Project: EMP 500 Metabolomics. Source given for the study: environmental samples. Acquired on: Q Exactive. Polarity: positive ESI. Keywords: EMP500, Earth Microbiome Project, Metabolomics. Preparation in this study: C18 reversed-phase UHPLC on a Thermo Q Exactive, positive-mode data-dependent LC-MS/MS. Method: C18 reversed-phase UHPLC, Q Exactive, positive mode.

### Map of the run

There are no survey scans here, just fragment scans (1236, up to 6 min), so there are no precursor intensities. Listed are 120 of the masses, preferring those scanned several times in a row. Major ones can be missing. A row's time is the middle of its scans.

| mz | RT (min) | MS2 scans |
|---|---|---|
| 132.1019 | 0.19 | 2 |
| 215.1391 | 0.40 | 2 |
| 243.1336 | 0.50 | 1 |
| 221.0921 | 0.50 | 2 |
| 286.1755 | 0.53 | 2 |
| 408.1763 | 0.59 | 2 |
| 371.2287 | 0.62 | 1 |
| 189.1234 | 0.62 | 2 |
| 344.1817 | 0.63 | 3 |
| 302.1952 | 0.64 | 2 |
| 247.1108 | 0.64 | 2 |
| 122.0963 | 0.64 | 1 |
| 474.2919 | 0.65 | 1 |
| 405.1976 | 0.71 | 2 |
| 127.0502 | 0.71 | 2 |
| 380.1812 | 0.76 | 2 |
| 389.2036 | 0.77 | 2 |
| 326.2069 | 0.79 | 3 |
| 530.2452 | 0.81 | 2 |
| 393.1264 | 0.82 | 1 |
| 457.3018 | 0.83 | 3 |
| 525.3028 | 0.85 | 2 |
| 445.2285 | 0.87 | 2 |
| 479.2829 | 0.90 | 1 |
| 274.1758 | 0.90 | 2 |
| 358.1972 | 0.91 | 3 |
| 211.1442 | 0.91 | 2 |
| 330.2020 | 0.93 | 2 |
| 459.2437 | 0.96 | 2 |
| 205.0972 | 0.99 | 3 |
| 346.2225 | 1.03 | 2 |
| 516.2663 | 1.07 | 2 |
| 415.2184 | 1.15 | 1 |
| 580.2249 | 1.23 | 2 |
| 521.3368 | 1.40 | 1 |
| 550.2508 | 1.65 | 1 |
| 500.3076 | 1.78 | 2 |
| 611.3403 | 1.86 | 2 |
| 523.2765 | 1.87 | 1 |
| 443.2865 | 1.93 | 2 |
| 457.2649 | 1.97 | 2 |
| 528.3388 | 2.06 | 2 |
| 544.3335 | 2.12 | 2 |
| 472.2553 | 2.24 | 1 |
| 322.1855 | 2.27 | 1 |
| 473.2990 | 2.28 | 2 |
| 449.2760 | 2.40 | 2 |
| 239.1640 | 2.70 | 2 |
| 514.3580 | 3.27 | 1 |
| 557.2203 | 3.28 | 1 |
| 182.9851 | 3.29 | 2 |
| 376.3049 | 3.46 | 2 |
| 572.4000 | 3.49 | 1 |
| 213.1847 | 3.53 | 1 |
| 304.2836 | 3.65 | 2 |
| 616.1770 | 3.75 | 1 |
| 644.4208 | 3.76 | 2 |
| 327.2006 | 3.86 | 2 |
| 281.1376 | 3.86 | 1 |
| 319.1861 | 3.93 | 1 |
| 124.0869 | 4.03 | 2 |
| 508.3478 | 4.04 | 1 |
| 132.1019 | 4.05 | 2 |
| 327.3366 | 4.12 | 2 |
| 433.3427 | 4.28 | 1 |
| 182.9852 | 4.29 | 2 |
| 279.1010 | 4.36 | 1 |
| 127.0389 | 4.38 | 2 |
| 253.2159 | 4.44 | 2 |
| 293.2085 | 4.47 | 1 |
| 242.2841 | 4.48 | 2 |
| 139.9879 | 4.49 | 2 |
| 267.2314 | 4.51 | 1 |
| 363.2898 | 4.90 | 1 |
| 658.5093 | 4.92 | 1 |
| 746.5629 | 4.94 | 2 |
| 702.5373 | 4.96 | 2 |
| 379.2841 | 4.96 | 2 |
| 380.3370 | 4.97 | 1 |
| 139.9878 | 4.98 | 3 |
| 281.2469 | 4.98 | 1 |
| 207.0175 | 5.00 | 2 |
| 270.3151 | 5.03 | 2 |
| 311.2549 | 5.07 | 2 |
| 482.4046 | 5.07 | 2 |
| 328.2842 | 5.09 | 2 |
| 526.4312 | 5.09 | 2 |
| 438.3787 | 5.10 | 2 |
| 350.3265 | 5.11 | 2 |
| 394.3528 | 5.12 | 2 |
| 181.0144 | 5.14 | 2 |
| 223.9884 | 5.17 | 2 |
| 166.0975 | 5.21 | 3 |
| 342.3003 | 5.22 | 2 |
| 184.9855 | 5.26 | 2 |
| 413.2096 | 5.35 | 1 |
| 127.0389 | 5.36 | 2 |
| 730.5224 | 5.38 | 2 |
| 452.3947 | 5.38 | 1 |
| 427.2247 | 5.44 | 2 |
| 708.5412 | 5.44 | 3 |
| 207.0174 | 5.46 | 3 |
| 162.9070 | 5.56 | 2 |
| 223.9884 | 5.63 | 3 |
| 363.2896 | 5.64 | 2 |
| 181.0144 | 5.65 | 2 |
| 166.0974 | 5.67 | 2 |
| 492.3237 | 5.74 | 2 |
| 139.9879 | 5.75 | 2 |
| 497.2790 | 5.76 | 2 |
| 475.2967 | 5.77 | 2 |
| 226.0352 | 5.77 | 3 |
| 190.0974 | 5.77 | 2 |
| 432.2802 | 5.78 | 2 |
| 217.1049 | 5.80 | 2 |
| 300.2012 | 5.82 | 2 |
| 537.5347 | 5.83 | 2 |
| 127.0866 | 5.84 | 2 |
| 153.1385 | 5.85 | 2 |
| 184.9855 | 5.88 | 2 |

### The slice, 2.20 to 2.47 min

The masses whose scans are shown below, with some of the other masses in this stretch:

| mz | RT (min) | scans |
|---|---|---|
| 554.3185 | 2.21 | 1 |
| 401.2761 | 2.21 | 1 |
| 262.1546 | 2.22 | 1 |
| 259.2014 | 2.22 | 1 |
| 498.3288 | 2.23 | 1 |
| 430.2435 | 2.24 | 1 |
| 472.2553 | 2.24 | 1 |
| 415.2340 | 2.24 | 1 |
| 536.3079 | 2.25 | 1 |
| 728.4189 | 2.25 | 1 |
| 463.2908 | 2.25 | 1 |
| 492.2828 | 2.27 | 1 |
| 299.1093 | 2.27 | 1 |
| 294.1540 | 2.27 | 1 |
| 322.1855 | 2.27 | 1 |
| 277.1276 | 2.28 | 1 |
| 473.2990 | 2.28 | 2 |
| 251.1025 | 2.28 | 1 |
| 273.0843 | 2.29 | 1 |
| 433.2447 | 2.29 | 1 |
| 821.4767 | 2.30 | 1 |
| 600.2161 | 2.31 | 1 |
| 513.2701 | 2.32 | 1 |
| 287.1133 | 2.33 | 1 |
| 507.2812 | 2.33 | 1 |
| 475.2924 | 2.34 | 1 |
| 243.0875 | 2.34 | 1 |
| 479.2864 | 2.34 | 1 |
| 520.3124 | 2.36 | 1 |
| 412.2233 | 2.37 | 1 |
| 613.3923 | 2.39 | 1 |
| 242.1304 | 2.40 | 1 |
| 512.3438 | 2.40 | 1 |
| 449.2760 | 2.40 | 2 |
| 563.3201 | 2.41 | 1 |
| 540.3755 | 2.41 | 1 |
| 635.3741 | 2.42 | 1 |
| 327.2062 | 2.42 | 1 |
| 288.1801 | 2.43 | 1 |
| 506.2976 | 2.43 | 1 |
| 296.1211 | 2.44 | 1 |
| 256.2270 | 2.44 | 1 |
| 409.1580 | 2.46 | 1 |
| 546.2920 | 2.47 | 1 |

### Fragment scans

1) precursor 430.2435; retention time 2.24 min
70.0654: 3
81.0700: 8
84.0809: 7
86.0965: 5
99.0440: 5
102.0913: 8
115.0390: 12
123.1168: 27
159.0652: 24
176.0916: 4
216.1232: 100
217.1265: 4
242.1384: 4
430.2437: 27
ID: [M+H]+ of C21H35NO8, probably COC(=O)CCC(=O)OCCN1C(C)(C)CC(OC(=O)CCC(=O)OC)CC1(C)C.
Chance of each structure for C21H35NO8 [M+H]+: COC(=O)CCC(=O)OCCN1C(C)(C)CC(OC(=O)CCC(=O)OC)CC1(C)C (78%); not listed (22%)
Peak assignments: m/z 81.0700 C6H9+; m/z 84.0809 C5H10N+ tetrahydropyridinium (piperidine type); m/z 86.0965 C5H12N+; m/z 99.0440 C5H7O2+; m/z 102.0913 C5H12NO+; m/z 115.0390 C5H7O3+ from *C(=O)CCC(=O)OC; m/z 123.1168 C9H15+; m/z 159.0652 C7H11O4+ from *CCOC(=O)CCC(=O)OC; m/z 176.0916 C7H14NO4+; m/z 216.1232 C10H18NO4+; m/z 430.2437 C21H36NO8+ precursor

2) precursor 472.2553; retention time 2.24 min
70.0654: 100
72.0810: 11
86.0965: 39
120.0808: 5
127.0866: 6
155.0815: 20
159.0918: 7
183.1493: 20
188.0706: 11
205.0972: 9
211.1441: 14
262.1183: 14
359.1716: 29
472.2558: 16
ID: C24H34N5O5+; most likely C24H33N5O5 as [M+H]+. No structure assigned. Class: Polypeptides.
Chance of each structure for C24H33N5O5 [M+H]+: CC(C)CC(N)C(=O)N1CCCC1C(=O)NC(Cc1c[nH]c2ccccc12)C(=O)NCC(=O)O (in silico) (11%); CCC(C)C(N)C(=O)N1CCCC1C(=O)NC(Cc1c[nH]c2ccccc12)C(=O)NCC(=O)O (in silico) (4%); not listed (85%)
Peak assignments: m/z 70.0654 C4H8N+; m/z 72.0810 C4H10N+; m/z 86.0965 C5H12N+; m/z 120.0808 C8H10N+; m/z 127.0866 C6H11N2O+; m/z 155.0815 C7H11N2O2+; m/z 159.0918 C10H11N2+; m/z 183.1493 C10H19N2O+; m/z 188.0706 C11H10NO2+; m/z 205.0972 C11H13N2O2+; m/z 211.1441 C11H19N2O2+; m/z 262.1183 C13H16N3O3+; m/z 359.1716 C18H23N4O4+; m/z 472.2558 C24H34N5O5+ precursor

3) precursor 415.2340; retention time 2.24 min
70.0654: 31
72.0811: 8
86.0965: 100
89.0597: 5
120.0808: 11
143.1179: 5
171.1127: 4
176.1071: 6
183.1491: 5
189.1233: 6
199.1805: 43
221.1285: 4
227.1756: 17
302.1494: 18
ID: C22H31N4O4+; most likely C22H30N4O4 as [M+H]+. No structure assigned. Class: Carboxylic acids and derivatives.
Peak assignments: m/z 70.0654 C4H8N+; m/z 72.0811 C4H10N+; m/z 86.0965 C5H12N+; m/z 120.0808 C8H10N+; m/z 143.1179 C7H15N2O+; m/z 171.1127 C8H15N2O2+; m/z 176.1071 C11H14NO+; m/z 183.1491 C10H19N2O+; m/z 189.1233 C8H17N2O3+; m/z 199.1805 C11H23N2O+; m/z 227.1756 C12H23N2O2+; m/z 302.1494 C16H20N3O3+

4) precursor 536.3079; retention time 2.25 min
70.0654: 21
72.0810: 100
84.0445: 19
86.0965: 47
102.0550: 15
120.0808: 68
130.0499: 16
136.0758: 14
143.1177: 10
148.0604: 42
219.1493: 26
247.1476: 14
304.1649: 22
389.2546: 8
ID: Ion formula probably C26H42N5O7+. This ion alone may not settle the call.
Peak assignments: m/z 70.0654 C4H8N+; m/z 72.0810 C4H10N+; m/z 84.0445 C4H6NO+; m/z 86.0965 C5H12N+; m/z 102.0550 C4H8NO2+; m/z 120.0808 C8H10N+; m/z 130.0499 C5H8NO3+; m/z 136.0758 C8H10NO+; m/z 143.1177 C7H15N2O+; m/z 148.0604 C5H10NO4+; m/z 219.1493 C13H19N2O+; m/z 247.1476 C19H19+; m/z 304.1649 C16H22N3O3+

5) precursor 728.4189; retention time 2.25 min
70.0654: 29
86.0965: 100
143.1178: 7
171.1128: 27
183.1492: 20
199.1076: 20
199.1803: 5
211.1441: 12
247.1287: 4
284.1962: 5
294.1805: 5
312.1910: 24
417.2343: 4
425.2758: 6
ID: Low-mass fragments fit 86.0965 C5H12N+, 70.0654 C4H8N+. Commonly read as 86.0965 (leucine or isoleucine immonium), 70.0654 (proline immonium), though other structures fit.

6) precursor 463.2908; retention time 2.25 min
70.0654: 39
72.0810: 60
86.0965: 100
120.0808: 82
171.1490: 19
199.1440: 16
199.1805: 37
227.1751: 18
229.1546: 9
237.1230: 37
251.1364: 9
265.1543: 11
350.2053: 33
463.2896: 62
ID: Ion formula probably C22H40N4NaO5+.
Peak assignments: m/z 70.0654 C4H8N+; m/z 72.0810 C4H10N+; m/z 86.0965 C5H12N+; m/z 120.0808 C8H10N+; m/z 171.1490 C9H19N2O+; m/z 199.1440 C10H19N2O2+; m/z 199.1805 C11H23N2O+; m/z 227.1751 C12H23N2O2+; m/z 229.1546 C11H21N2O3+; m/z 237.1230 C12H17N2O3+; m/z 265.1543 C14H21N2O3+; m/z 350.2053 C16H29N3NaO4+; m/z 463.2896 C22H40N4NaO5+ precursor

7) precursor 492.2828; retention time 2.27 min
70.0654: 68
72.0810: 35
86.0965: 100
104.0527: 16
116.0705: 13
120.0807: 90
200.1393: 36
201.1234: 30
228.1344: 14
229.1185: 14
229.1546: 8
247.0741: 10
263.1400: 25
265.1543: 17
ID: Low-mass fragments fit 120.0807 C8H10N+, 116.0705 C5H10NO2+, 86.0965 C5H12N+, 72.0810 C4H10N+, 70.0654 C4H8N+. Commonly read as 120.0807 (phenylalanine immonium), 86.0965 (leucine or isoleucine immonium), 70.0654 (proline immonium), though other structures fit.

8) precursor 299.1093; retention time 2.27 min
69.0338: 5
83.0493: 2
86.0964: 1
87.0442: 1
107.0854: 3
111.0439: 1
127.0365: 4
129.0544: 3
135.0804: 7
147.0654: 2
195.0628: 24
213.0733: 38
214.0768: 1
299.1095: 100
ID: [M+Na]+ of C12H20O7, probably 3R-[3R-(3R-Hydroxybutyryloxy)-butyryloxy)buteric acid, CC(O)CC(=O)OC(C)CC(=O)OC(C)CC(=O)O.
Chance of each structure for C12H20O7 [M+Na]+: 3R-[3R-(3R-Hydroxybutyryloxy)-butyryloxy)buteric acid, CC(O)CC(=O)OC(C)CC(=O)OC(C)CC(=O)O (71%); not listed (29%)
Peak assignments: m/z 69.0338 C4H5O+; m/z 83.0493 C5H7O+; m/z 107.0854 C8H11+; m/z 127.0365 C4H8NaO3+; m/z 129.0544 C6H9O3+; m/z 135.0804 C9H11O+; m/z 147.0654 C6H11O4+ from *CC(=O)OC(C)CC(=O)O; m/z 195.0628 C8H12NaO4+; m/z 213.0733 C8H14NaO5+; m/z 299.1095 C12H20NaO7+ precursor

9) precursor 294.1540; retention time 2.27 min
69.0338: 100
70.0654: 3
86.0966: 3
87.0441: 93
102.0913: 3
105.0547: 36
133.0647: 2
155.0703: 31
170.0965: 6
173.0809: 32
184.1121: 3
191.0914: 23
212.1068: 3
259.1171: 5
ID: Appears at about the same time as scan 8, and the two masses fit one molecule, C12H20O7, as [M+Na]+ there and [M+NH4]+ here. [M+NH4]+ of C12H20O7, probably 3R-[3R-(3R-Hydroxybutyryloxy)-butyryloxy)buteric acid, CC(O)CC(=O)OC(C)CC(=O)OC(C)CC(=O)O.
Chance of each structure for C12H20O7 [M+NH4]+: 3R-[3R-(3R-Hydroxybutyryloxy)-butyryloxy)buteric acid, CC(O)CC(=O)OC(C)CC(=O)OC(C)CC(=O)O (71%); 2-[3-(4-hydroxybutanoyloxy)butanoyloxy]butanoic acid, CCC(OC(=O)CC(C)OC(=O)CCCO)C(=O)O (4%); not listed (25%)
Peak assignments: m/z 69.0338 C4H5O+; m/z 87.0441 C4H7O2+; m/z 105.0547 C4H9O3+; m/z 155.0703 C8H11O3+; m/z 173.0809 C8H13O4+; m/z 191.0914 C8H15O5+; m/z 259.1171 C12H19O6+

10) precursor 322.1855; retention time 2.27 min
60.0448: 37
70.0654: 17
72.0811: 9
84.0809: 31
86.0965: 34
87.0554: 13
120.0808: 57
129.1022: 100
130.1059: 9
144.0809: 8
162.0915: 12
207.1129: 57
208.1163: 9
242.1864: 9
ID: The ion is C14H28NO7+. A better scan would help confirm this.
Peak assignments: m/z 162.0915 C10H12NO+

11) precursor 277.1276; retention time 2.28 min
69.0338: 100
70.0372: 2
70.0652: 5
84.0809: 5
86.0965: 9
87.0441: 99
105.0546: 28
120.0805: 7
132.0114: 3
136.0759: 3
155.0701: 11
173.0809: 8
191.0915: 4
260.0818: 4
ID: Comes out with scan 8, and together they fit one molecule, C12H20O7, as [M+Na]+ there and [M+H]+ here. [M+H]+ of C12H20O7, probably 3R-[3R-(3R-Hydroxybutyryloxy)-butyryloxy)buteric acid, CC(O)CC(=O)OC(C)CC(=O)OC(C)CC(=O)O.
Chance of each structure for C12H20O7 [M+H]+: 3R-[3R-(3R-Hydroxybutyryloxy)-butyryloxy)buteric acid, CC(O)CC(=O)OC(C)CC(=O)OC(C)CC(=O)O (75%); not listed (25%)
Peak assignments: m/z 69.0338 C4H5O+; m/z 87.0441 C4H7O2+; m/z 105.0546 C4H9O3+; m/z 155.0701 C8H11O3+; m/z 173.0809 C8H13O4+

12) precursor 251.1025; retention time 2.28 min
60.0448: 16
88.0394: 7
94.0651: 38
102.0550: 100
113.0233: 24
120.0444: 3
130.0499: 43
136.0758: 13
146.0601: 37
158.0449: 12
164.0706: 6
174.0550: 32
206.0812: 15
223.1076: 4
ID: Tentatively methyl 4-(2-aminophenyl)-2-formamido-4-oxobutanoate, COC(=O)C(CC(=O)c1ccccc1N)NC=O or a related isomer (C12H14N2O4, [M+H]+).
Chance of each structure for C12H14N2O4 [M+H]+: methyl 4-(2-aminophenyl)-2-formamido-4-oxobutanoate, COC(=O)C(CC(=O)c1ccccc1N)NC=O (34%); not listed (66%)
Peak assignments: m/z 60.0448 C2H6NO+; m/z 88.0394 C3H6NO2+; m/z 94.0651 C6H8N+; m/z 102.0550 C4H8NO2+; m/z 113.0233 C5H5O3+; m/z 130.0499 C5H8NO3+; m/z 136.0758 C8H10NO+; m/z 146.0601 C9H8NO+; m/z 158.0449 C6H8NO4+; m/z 164.0706 C9H10NO2+; m/z 174.0550 C10H8NO2+; m/z 206.0812 C11H12NO3+; m/z 223.1076 C11H15N2O3+

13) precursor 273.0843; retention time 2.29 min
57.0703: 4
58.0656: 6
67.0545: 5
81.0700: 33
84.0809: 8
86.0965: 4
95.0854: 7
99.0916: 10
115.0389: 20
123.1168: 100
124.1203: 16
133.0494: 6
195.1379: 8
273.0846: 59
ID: Comes out with scan 12, and the two masses fit one molecule, C12H14N2O4, as [M+H]+ there and [M+Na]+ here. The ion is then C12H14N2NaO4+.

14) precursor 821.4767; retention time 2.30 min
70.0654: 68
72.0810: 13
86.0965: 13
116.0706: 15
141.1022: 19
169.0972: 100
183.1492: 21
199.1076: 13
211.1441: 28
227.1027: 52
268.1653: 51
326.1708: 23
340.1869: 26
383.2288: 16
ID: Low-mass fragments fit 116.0706 C5H10NO2+, 86.0965 C5H12N+, 72.0810 C4H10N+, 70.0654 C4H8N+. Commonly read as 70.0654 (proline immonium), though other structures fit.

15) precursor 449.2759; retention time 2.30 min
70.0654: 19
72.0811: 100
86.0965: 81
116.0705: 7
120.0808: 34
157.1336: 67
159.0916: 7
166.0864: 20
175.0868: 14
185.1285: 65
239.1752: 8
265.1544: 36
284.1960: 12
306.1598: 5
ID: C23H37N4O5+; most likely C23H36N4O5 as [M+H]+. No structure assigned. Class: Polypeptides.
Peak assignments: m/z 70.0654 C4H8N+; m/z 72.0811 C4H10N+; m/z 86.0965 C5H12N+; m/z 116.0705 C5H10NO2+; m/z 120.0808 C8H10N+; m/z 157.1336 C8H17N2O+; m/z 159.0916 C10H11N2+; m/z 166.0864 C9H12NO2+; m/z 175.0868 C10H11N2O+; m/z 185.1285 C9H17N2O2+; m/z 239.1752 C13H23N2O2+; m/z 265.1544 C14H21N2O3+; m/z 284.1960 C14H26N3O3+

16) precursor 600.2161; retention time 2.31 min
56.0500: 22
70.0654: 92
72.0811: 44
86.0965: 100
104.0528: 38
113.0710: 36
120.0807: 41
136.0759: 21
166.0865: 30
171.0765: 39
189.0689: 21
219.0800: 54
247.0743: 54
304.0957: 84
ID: Ion formula probably C25H38N5O8S2+.
Chance of each structure for C25H37N5O8S2 [M+H]+: CSCCC(N)C(=O)NC(CC(=O)O)C(=O)NC(CCSC)C(=O)NCC(=O)NC(Cc1ccccc1)C(=O)O (in silico) (11%); not listed (89%)
Peak assignments: m/z 56.0500 C3H6N+; m/z 70.0654 C4H8N+; m/z 72.0811 C4H10N+; m/z 86.0965 C5H12N+; m/z 104.0528 C4H10NS+; m/z 113.0710 C5H9N2O+; m/z 120.0807 C8H10N+; m/z 136.0759 C8H10NO+; m/z 166.0865 C9H12NO2+; m/z 171.0765 C7H11N2O3+; m/z 189.0689 C7H13N2O2S+

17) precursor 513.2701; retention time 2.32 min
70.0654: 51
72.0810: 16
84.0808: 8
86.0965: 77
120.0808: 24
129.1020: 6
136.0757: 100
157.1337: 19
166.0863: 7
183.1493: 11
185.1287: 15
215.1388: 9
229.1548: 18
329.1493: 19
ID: Ion formula probably C27H37N4O6+.
Peak assignments: m/z 70.0654 C4H8N+; m/z 72.0810 C4H10N+; m/z 84.0808 C5H10N+; m/z 86.0965 C5H12N+; m/z 120.0808 C8H10N+; m/z 129.1020 C6H13N2O+; m/z 136.0757 C8H10NO+; m/z 157.1337 C8H17N2O+; m/z 166.0863 C9H12NO2+; m/z 183.1493 C10H19N2O+; m/z 185.1287 C9H17N2O2+; m/z 215.1388 C10H19N2O3+; m/z 229.1548 C11H21N2O3+; m/z 329.1493 C18H21N2O4+

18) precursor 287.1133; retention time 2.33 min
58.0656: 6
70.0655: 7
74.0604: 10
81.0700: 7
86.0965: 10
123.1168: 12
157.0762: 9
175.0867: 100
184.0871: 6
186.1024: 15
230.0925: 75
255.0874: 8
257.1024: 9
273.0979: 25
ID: C14H15N4O3+; most likely C14H14N4O3 as [M+H]+. No structure assigned.
Chance of each structure for C14H14N4O3 [M+H]+: 10-(methoxymethyl)-7,8-dimethylbenzo[g]pteridine-2,4-dione, COCn1c2nc(=O)[nH]c(=O)c-2nc2cc(C)c(C)cc21 (32%); 10-(2-hydroxyethyl)-7,8-dimethylbenzo[g]pteridine-2,4-dione, Cc1cc2nc3c(=O)[nH]c(=O)nc-3n(CCO)c2cc1C (8%); COCn1c(=O)nc(O)c2nc3cc(C)c(C)cc3nc21 (in silico) (4%); Cc1cc2c(cc1C)[n+]([O-])c1c(=O)n(C)c(=O)nc-1n2C (3%); not listed (53%)
Peak assignments: m/z 58.0656 C3H8N+; m/z 70.0655 C4H8N+; m/z 74.0604 C3H8NO+; m/z 81.0700 C6H9+; m/z 157.0762 C10H9N2+; m/z 175.0867 C10H11N2O+; m/z 184.0871 C11H10N3+; m/z 186.1024 C11H12N3+; m/z 230.0925 C12H12N3O2+; m/z 255.0874 C13H11N4O2+; m/z 257.1024 C13H13N4O2+; m/z 273.0979 C13H13N4O3+

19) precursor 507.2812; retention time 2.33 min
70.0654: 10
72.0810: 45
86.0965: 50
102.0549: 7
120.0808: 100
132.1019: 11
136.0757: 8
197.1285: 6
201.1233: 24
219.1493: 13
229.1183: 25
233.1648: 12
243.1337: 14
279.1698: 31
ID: C25H39N4O7+; most likely C25H38N4O7 as [M+H]+. No structure assigned. Class: Polypeptides.
Peak assignments: m/z 70.0654 C4H8N+; m/z 72.0810 C4H10N+; m/z 86.0965 C5H12N+; m/z 102.0549 C4H8NO2+; m/z 120.0808 C8H10N+; m/z 132.1019 C6H14NO2+; m/z 136.0757 C8H10NO+; m/z 197.1285 C10H17N2O2+; m/z 201.1233 C9H17N2O3+; m/z 219.1493 C13H19N2O+; m/z 229.1183 C10H17N2O4+; m/z 233.1648 C14H21N2O+; m/z 243.1337 C11H19N2O4+; m/z 279.1698 C15H23N2O3+

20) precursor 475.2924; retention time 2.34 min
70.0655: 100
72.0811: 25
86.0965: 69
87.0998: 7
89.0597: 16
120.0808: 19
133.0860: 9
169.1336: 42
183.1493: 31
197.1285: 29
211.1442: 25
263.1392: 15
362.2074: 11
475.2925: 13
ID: C25H39N4O5+; most likely C25H38N4O5 as [M+H]+. No structure assigned. Class: Polypeptides.
Chance of each structure for C25H38N4O5 [M+H]+: CC(C)CC(NC(=O)C1CCCN1C(=O)C(N)C(C)C)C(=O)NC(Cc1ccccc1)C(=O)O (in silico) (9%); CCC(C)C(NC(=O)C1CCCN1C(=O)C(N)C(C)C)C(=O)NC(Cc1ccccc1)C(=O)O (in silico) (4%); not listed (87%)
Peak assignments: m/z 70.0655 C4H8N+; m/z 72.0811 C4H10N+; m/z 86.0965 C5H12N+; m/z 120.0808 C8H10N+; m/z 169.1336 C9H17N2O+; m/z 183.1493 C10H19N2O+; m/z 197.1285 C10H17N2O2+; m/z 211.1442 C11H19N2O2+; m/z 263.1392 C14H19N2O3+; m/z 362.2074 C19H28N3O4+; m/z 475.2925 C25H39N4O5+ precursor

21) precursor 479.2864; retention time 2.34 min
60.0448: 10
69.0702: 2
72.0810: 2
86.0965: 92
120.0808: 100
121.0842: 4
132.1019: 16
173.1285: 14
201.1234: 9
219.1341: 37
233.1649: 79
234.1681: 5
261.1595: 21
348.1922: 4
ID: C24H39N4O6+; most likely C24H38N4O6 as [M+H]+. No structure assigned. Class: Polypeptides.
Peak assignments: m/z 60.0448 C2H6NO+; m/z 86.0965 C5H12N+; m/z 120.0808 C8H10N+; m/z 132.1019 C6H14NO2+; m/z 173.1285 C8H17N2O2+; m/z 201.1234 C9H17N2O3+; m/z 219.1341 C9H19N2O4+; m/z 233.1649 C14H21N2O+; m/z 261.1595 C15H21N2O2+; m/z 348.1922 C18H26N3O4+

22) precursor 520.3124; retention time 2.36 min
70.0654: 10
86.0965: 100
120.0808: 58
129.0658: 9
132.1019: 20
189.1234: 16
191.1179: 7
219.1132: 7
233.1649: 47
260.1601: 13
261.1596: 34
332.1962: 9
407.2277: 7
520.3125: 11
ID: The ion is C26H42N5O6+. This ion alone may not settle the call.
Peak assignments: m/z 70.0654 C4H8N+; m/z 86.0965 C5H12N+; m/z 120.0808 C8H10N+; m/z 129.0658 C5H9N2O2+; m/z 132.1019 C6H14NO2+; m/z 189.1234 C8H17N2O3+; m/z 191.1179 C11H15N2O+; m/z 219.1132 C12H15N2O2+; m/z 233.1649 C14H21N2O+; m/z 260.1601 C11H22N3O4+; m/z 261.1596 C15H21N2O2+; m/z 332.1962 C18H26N3O3+; m/z 407.2277 C20H31N4O5+; m/z 520.3125 C26H42N5O6+ precursor

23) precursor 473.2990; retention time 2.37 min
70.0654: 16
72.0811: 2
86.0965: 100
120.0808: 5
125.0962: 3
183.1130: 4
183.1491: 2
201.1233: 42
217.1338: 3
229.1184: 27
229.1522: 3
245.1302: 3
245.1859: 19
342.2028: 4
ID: Ion formula probably C22H41N4O7+. A better scan would help confirm this.
Peak assignments: m/z 70.0654 C4H8N+; m/z 86.0965 C5H12N+; m/z 120.0808 C8H10N+; m/z 183.1130 C9H15N2O2+; m/z 201.1233 C9H17N2O3+; m/z 229.1184 C10H17N2O4+; m/z 245.1859 C12H25N2O3+; m/z 342.2028 C16H28N3O5+

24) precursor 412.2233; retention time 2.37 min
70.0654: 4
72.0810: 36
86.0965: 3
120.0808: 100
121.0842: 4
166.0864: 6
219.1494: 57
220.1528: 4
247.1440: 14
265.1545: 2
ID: C23H30N3O4+; most likely C23H29N3O4 as [M+H]+. No structure assigned.
Peak assignments: m/z 70.0654 C4H8N+; m/z 72.0810 C4H10N+; m/z 120.0808 C8H10N+; m/z 166.0864 C9H12NO2+; m/z 219.1494 C13H19N2O+; m/z 247.1440 C14H19N2O2+

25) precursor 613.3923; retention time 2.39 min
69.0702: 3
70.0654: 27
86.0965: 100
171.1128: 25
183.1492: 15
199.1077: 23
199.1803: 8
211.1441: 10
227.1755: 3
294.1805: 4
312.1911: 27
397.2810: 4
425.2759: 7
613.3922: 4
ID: Low-mass fragments fit 86.0965 C5H12N+, 70.0654 C4H8N+. Commonly read as 86.0965 (leucine or isoleucine immonium), 70.0654 (proline immonium), though other structures fit.

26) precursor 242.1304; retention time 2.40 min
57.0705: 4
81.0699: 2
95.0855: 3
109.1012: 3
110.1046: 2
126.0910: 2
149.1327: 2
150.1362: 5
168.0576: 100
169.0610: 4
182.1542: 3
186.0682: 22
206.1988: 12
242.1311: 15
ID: threo-Dihydrobupropion, CC(NC(C)(C)C)C(O)c1cccc(Cl)c1; C13H20ClNO, [M+H]+. No standard was run. Class: Benzene and substituted derivatives.
Chance of each structure for C13H20ClNO [M+H]+: threo-Dihydrobupropion, CC(NC(C)(C)C)C(O)c1cccc(Cl)c1 (94%); not listed (6%)
Peak assignments: m/z 57.0705 C4H9+ from *C(C)(C)C; m/z 168.0576 C9H11ClN+; m/z 186.0682 C9H13ClNO+ from *NC(C)C(O)c1cccc(Cl)c1; m/z 242.1311 C13H21ClNO+ precursor

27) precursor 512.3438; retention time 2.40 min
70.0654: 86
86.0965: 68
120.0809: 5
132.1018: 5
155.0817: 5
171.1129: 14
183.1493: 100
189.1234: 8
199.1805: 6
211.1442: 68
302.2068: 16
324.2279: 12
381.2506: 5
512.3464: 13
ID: C25H46N5O6+; most likely C25H45N5O6 as [M+H]+. No structure assigned. Class: Polypeptides.
Peak assignments: m/z 70.0654 C4H8N+; m/z 86.0965 C5H12N+; m/z 120.0809 C8H10N+; m/z 132.1018 C6H14NO2+; m/z 155.0817 C7H11N2O2+; m/z 171.1129 C8H15N2O2+; m/z 183.1493 C10H19N2O+; m/z 189.1234 C8H17N2O3+; m/z 199.1805 C11H23N2O+; m/z 211.1442 C11H19N2O2+; m/z 302.2068 C14H28N3O4+; m/z 324.2279 C17H30N3O3+; m/z 381.2506 C19H33N4O4+; m/z 512.3464 C25H46N5O6+ precursor

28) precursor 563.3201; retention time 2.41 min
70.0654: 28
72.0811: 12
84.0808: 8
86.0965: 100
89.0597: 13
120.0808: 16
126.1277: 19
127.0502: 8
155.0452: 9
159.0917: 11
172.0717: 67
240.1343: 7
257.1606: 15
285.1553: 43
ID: Low-mass fragments fit 159.0917 C10H11N2+, 155.0452 C6H7N2O3+, 127.0502 C5H7N2O2+, 126.1277 C8H16N+, 120.0808 C8H10N+, 89.0597 C4H9O2+, 86.0965 C5H12N+, 84.0808 C5H10N+, 72.0811 C4H10N+, 70.0654 C4H8N+. Commonly read as 120.0808 (phenylalanine immonium), 86.0965 (leucine or isoleucine immonium), 70.0654 (proline immonium), though other structures fit.

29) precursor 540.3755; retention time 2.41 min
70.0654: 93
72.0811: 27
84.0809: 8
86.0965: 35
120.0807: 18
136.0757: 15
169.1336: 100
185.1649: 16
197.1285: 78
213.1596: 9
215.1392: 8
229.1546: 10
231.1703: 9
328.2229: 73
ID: C27H50N5O6+; most likely C27H49N5O6 as [M+H]+. No structure assigned.
Peak assignments: m/z 70.0654 C4H8N+; m/z 72.0811 C4H10N+; m/z 84.0809 C5H10N+; m/z 86.0965 C5H12N+; m/z 120.0807 C8H10N+; m/z 136.0757 C8H10NO+; m/z 169.1336 C9H17N2O+; m/z 185.1649 C10H21N2O+; m/z 197.1285 C10H17N2O2+; m/z 213.1596 C11H21N2O2+; m/z 215.1392 C10H19N2O3+; m/z 229.1546 C11H21N2O3+; m/z 231.1703 C11H23N2O3+; m/z 328.2229 C16H30N3O4+

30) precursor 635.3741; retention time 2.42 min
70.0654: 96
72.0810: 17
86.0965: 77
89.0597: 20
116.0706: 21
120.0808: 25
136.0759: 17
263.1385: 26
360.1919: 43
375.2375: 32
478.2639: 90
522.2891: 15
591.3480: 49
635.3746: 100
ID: Low-mass fragments fit 136.0759 C8H10NO+, 120.0808 C8H10N+, 116.0706 C5H10NO2+, 89.0597 C4H9O2+, 86.0965 C5H12N+, 72.0810 C4H10N+, 70.0654 C4H8N+. Commonly read as 136.0759 (tyrosine immonium), 120.0808 (phenylalanine immonium), 89.0597 (polyethylene glycol unit), though other structures fit. Formula candidates: C30H55N2O12+, score 0.17.

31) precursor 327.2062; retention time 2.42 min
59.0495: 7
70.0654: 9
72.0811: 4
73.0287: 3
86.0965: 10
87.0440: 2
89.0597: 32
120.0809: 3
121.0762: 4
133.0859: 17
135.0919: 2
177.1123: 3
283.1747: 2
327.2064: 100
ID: Low-mass fragments fit 135.0919 C8H11N2+, 121.0762 C7H9N2+, 120.0809 C8H10N+, 89.0597 C4H9O2+, 87.0440 C4H7O2+, 86.0965 C5H12N+, 73.0287 C3H5O2+, 72.0811 C4H10N+, 70.0654 C4H8N+, 59.0495 C3H7O+. Commonly read as 89.0597 (polyethylene glycol unit), 86.0965 (leucine or isoleucine immonium), 70.0654 (proline immonium), though other structures fit.

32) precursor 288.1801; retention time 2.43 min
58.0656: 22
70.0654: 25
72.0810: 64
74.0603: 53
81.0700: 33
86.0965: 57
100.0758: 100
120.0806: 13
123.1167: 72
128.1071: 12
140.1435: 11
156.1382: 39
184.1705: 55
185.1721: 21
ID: Tentatively COC(=O)CCC(=O)OC1CC(C)(C)N(O)C(C)(C)C1 (C14H25NO5, [M+H]+).
Chance of each structure for C14H25NO5 [M+H]+: COC(=O)CCC(=O)OC1CC(C)(C)N(O)C(C)(C)C1 (69%); not listed (31%)
Peak assignments: m/z 58.0656 C3H8N+; m/z 70.0654 C4H8N+; m/z 72.0810 C4H10N+; m/z 74.0603 C3H8NO+; m/z 81.0700 C6H9+; m/z 86.0965 C5H12N+; m/z 100.0758 C5H10NO+; m/z 120.0806 C8H10N+; m/z 123.1167 C9H15+; m/z 128.1071 C7H14NO+; m/z 140.1435 C9H18N+; m/z 156.1382 C9H18NO+; m/z 184.1705 C11H22NO+

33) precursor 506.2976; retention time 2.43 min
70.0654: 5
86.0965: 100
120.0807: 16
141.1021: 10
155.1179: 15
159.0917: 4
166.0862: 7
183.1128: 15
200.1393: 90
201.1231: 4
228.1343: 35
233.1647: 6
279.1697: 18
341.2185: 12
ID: C25H40N5O6+; most likely C25H39N5O6 as [M+H]+. No structure assigned.
Peak assignments: m/z 70.0654 C4H8N+; m/z 86.0965 C5H12N+; m/z 120.0807 C8H10N+; m/z 141.1021 C7H13N2O+; m/z 155.1179 C8H15N2O+; m/z 159.0917 C10H11N2+; m/z 166.0862 C9H12NO2+; m/z 183.1128 C9H15N2O2+; m/z 200.1393 C9H18N3O2+; m/z 201.1231 C9H17N2O3+; m/z 228.1343 C10H18N3O3+; m/z 233.1647 C14H21N2O+; m/z 279.1697 C15H23N2O3+; m/z 341.2185 C16H29N4O4+

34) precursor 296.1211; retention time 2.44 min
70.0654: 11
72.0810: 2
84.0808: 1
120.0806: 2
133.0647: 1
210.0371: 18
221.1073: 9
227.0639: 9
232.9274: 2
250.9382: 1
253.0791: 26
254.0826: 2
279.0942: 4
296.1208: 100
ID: [M+H]+ of C17H17N3S; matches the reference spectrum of c1ccc2c(c1)N=C(N1CCNCC1)c1ccccc1S2. Isomers are not excluded.
Peak assignments: m/z 70.0654 C4H8N+; m/z 210.0371 C13H8NS+ from *C1=Nc2ccccc2Sc2ccccc21; m/z 221.1073 C15H13N2+; m/z 227.0639 C13H11N2S+; m/z 253.0791 C15H13N2S+; m/z 279.0942 C17H15N2S+; m/z 296.1208 C17H18N3S+ precursor

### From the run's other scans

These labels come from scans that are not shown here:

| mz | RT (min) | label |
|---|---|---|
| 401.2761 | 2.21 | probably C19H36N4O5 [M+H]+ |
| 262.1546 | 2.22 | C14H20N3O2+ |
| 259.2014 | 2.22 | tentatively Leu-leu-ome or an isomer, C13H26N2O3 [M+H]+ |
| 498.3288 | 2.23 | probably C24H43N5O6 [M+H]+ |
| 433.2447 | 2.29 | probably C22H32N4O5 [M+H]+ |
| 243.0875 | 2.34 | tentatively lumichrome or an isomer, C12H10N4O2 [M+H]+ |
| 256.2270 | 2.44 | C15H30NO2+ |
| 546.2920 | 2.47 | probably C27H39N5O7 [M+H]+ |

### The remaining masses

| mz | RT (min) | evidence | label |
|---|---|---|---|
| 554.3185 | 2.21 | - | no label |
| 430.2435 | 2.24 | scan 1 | likely COC(=O)CCC(=O)OCCN1C(C)(C)CC(OC(=O)CCC(=O)OC)CC1(C)C, C21H35NO8 [M+H]+, usually a lab contaminant |
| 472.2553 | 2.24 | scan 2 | probably C24H33N5O5 [M+H]+ |
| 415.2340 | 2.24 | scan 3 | probably C22H30N4O4 [M+H]+ |
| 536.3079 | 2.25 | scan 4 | tentatively C26H42N5O7+ |
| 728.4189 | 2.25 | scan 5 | no label |
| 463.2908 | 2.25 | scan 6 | tentatively C22H40N4NaO5+ |
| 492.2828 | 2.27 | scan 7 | no label |
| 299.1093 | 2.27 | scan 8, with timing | probably [M+Na]+ of the molecule that gives 277.1276 (C12H20O7) |
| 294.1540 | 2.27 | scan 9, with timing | probably [M+NH4]+ of the molecule that gives 277.1276 (C12H20O7) |
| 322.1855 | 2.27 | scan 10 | probably C14H28NO7+ |
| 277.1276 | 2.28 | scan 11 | likely 3R-[3R-(3R-Hydroxybutyryloxy)-butyryloxy)buteric acid, C12H20O7 [M+H]+ |
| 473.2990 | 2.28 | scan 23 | tentatively C22H41N4O7+ |
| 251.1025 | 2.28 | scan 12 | tentatively methyl 4-(2-aminophenyl)-2-formamido-4-oxobutanoate or an isomer, C12H14N2O4 [M+H]+ |
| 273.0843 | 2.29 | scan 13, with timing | probably [M+Na]+ of the molecule that gives 251.1025 (C12H14N2O4) |
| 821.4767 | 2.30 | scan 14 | no label |
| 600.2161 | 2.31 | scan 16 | tentatively C25H38N5O8S2+ |
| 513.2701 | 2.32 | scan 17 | tentatively C27H37N4O6+ |
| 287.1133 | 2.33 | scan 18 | probably C14H14N4O3 [M+H]+ |
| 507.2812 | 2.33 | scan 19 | probably C25H38N4O7 [M+H]+ |
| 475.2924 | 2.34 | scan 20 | probably C25H38N4O5 [M+H]+ |
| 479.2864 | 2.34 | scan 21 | probably C24H38N4O6 [M+H]+ |
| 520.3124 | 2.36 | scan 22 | probably C26H42N5O6+ |
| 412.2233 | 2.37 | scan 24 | probably C23H29N3O4 [M+H]+ |
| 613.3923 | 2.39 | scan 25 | no label |
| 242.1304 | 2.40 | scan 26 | threo-Dihydrobupropion, C13H20ClNO [M+H]+ |
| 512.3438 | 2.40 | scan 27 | probably C25H45N5O6 [M+H]+ |
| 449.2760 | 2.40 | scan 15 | probably C23H36N4O5 [M+H]+ |
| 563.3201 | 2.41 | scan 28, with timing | probably [M+NH4]+ of the molecule that gives 546.2920 (C27H39N5O7) |
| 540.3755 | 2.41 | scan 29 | probably C27H49N5O6 [M+H]+ |
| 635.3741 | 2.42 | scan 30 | no label |
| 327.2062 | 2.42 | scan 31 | no label |
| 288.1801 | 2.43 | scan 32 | tentatively COC(=O)CCC(=O)OC1CC(C)(C)N(O)C(C)(C)C1, C14H25NO5 [M+H]+, usually a lab contaminant |
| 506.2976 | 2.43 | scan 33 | probably C25H39N5O6 [M+H]+ |
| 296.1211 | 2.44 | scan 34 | putatively c1ccc2c(c1)N=C(N1CCNCC1)c1ccccc1S2, C17H17N3S [M+H]+ |
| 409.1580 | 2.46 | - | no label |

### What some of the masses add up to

- At 2.28 min, 3 masses probably come from one molecule, likely 3R-[3R-(3R-Hydroxybutyryloxy)-butyryloxy)buteric acid (C12H20O7): 277.1276 [M+H]+, 299.1093 [M+Na]+ and 294.1540 [M+NH4]+.
- At 2.28 min, 2 masses probably come from one molecule, tentatively methyl 4-(2-aminophenyl)-2-formamido-4-oxobutanoate or an isomer (C12H14N2O4): 251.1025 [M+H]+ and 273.0843 [M+Na]+.
- At 2.47 min, 2 masses probably come from one molecule, C27H39N5O7: 546.2920 [M+H]+ and 563.3201 [M+NH4]+.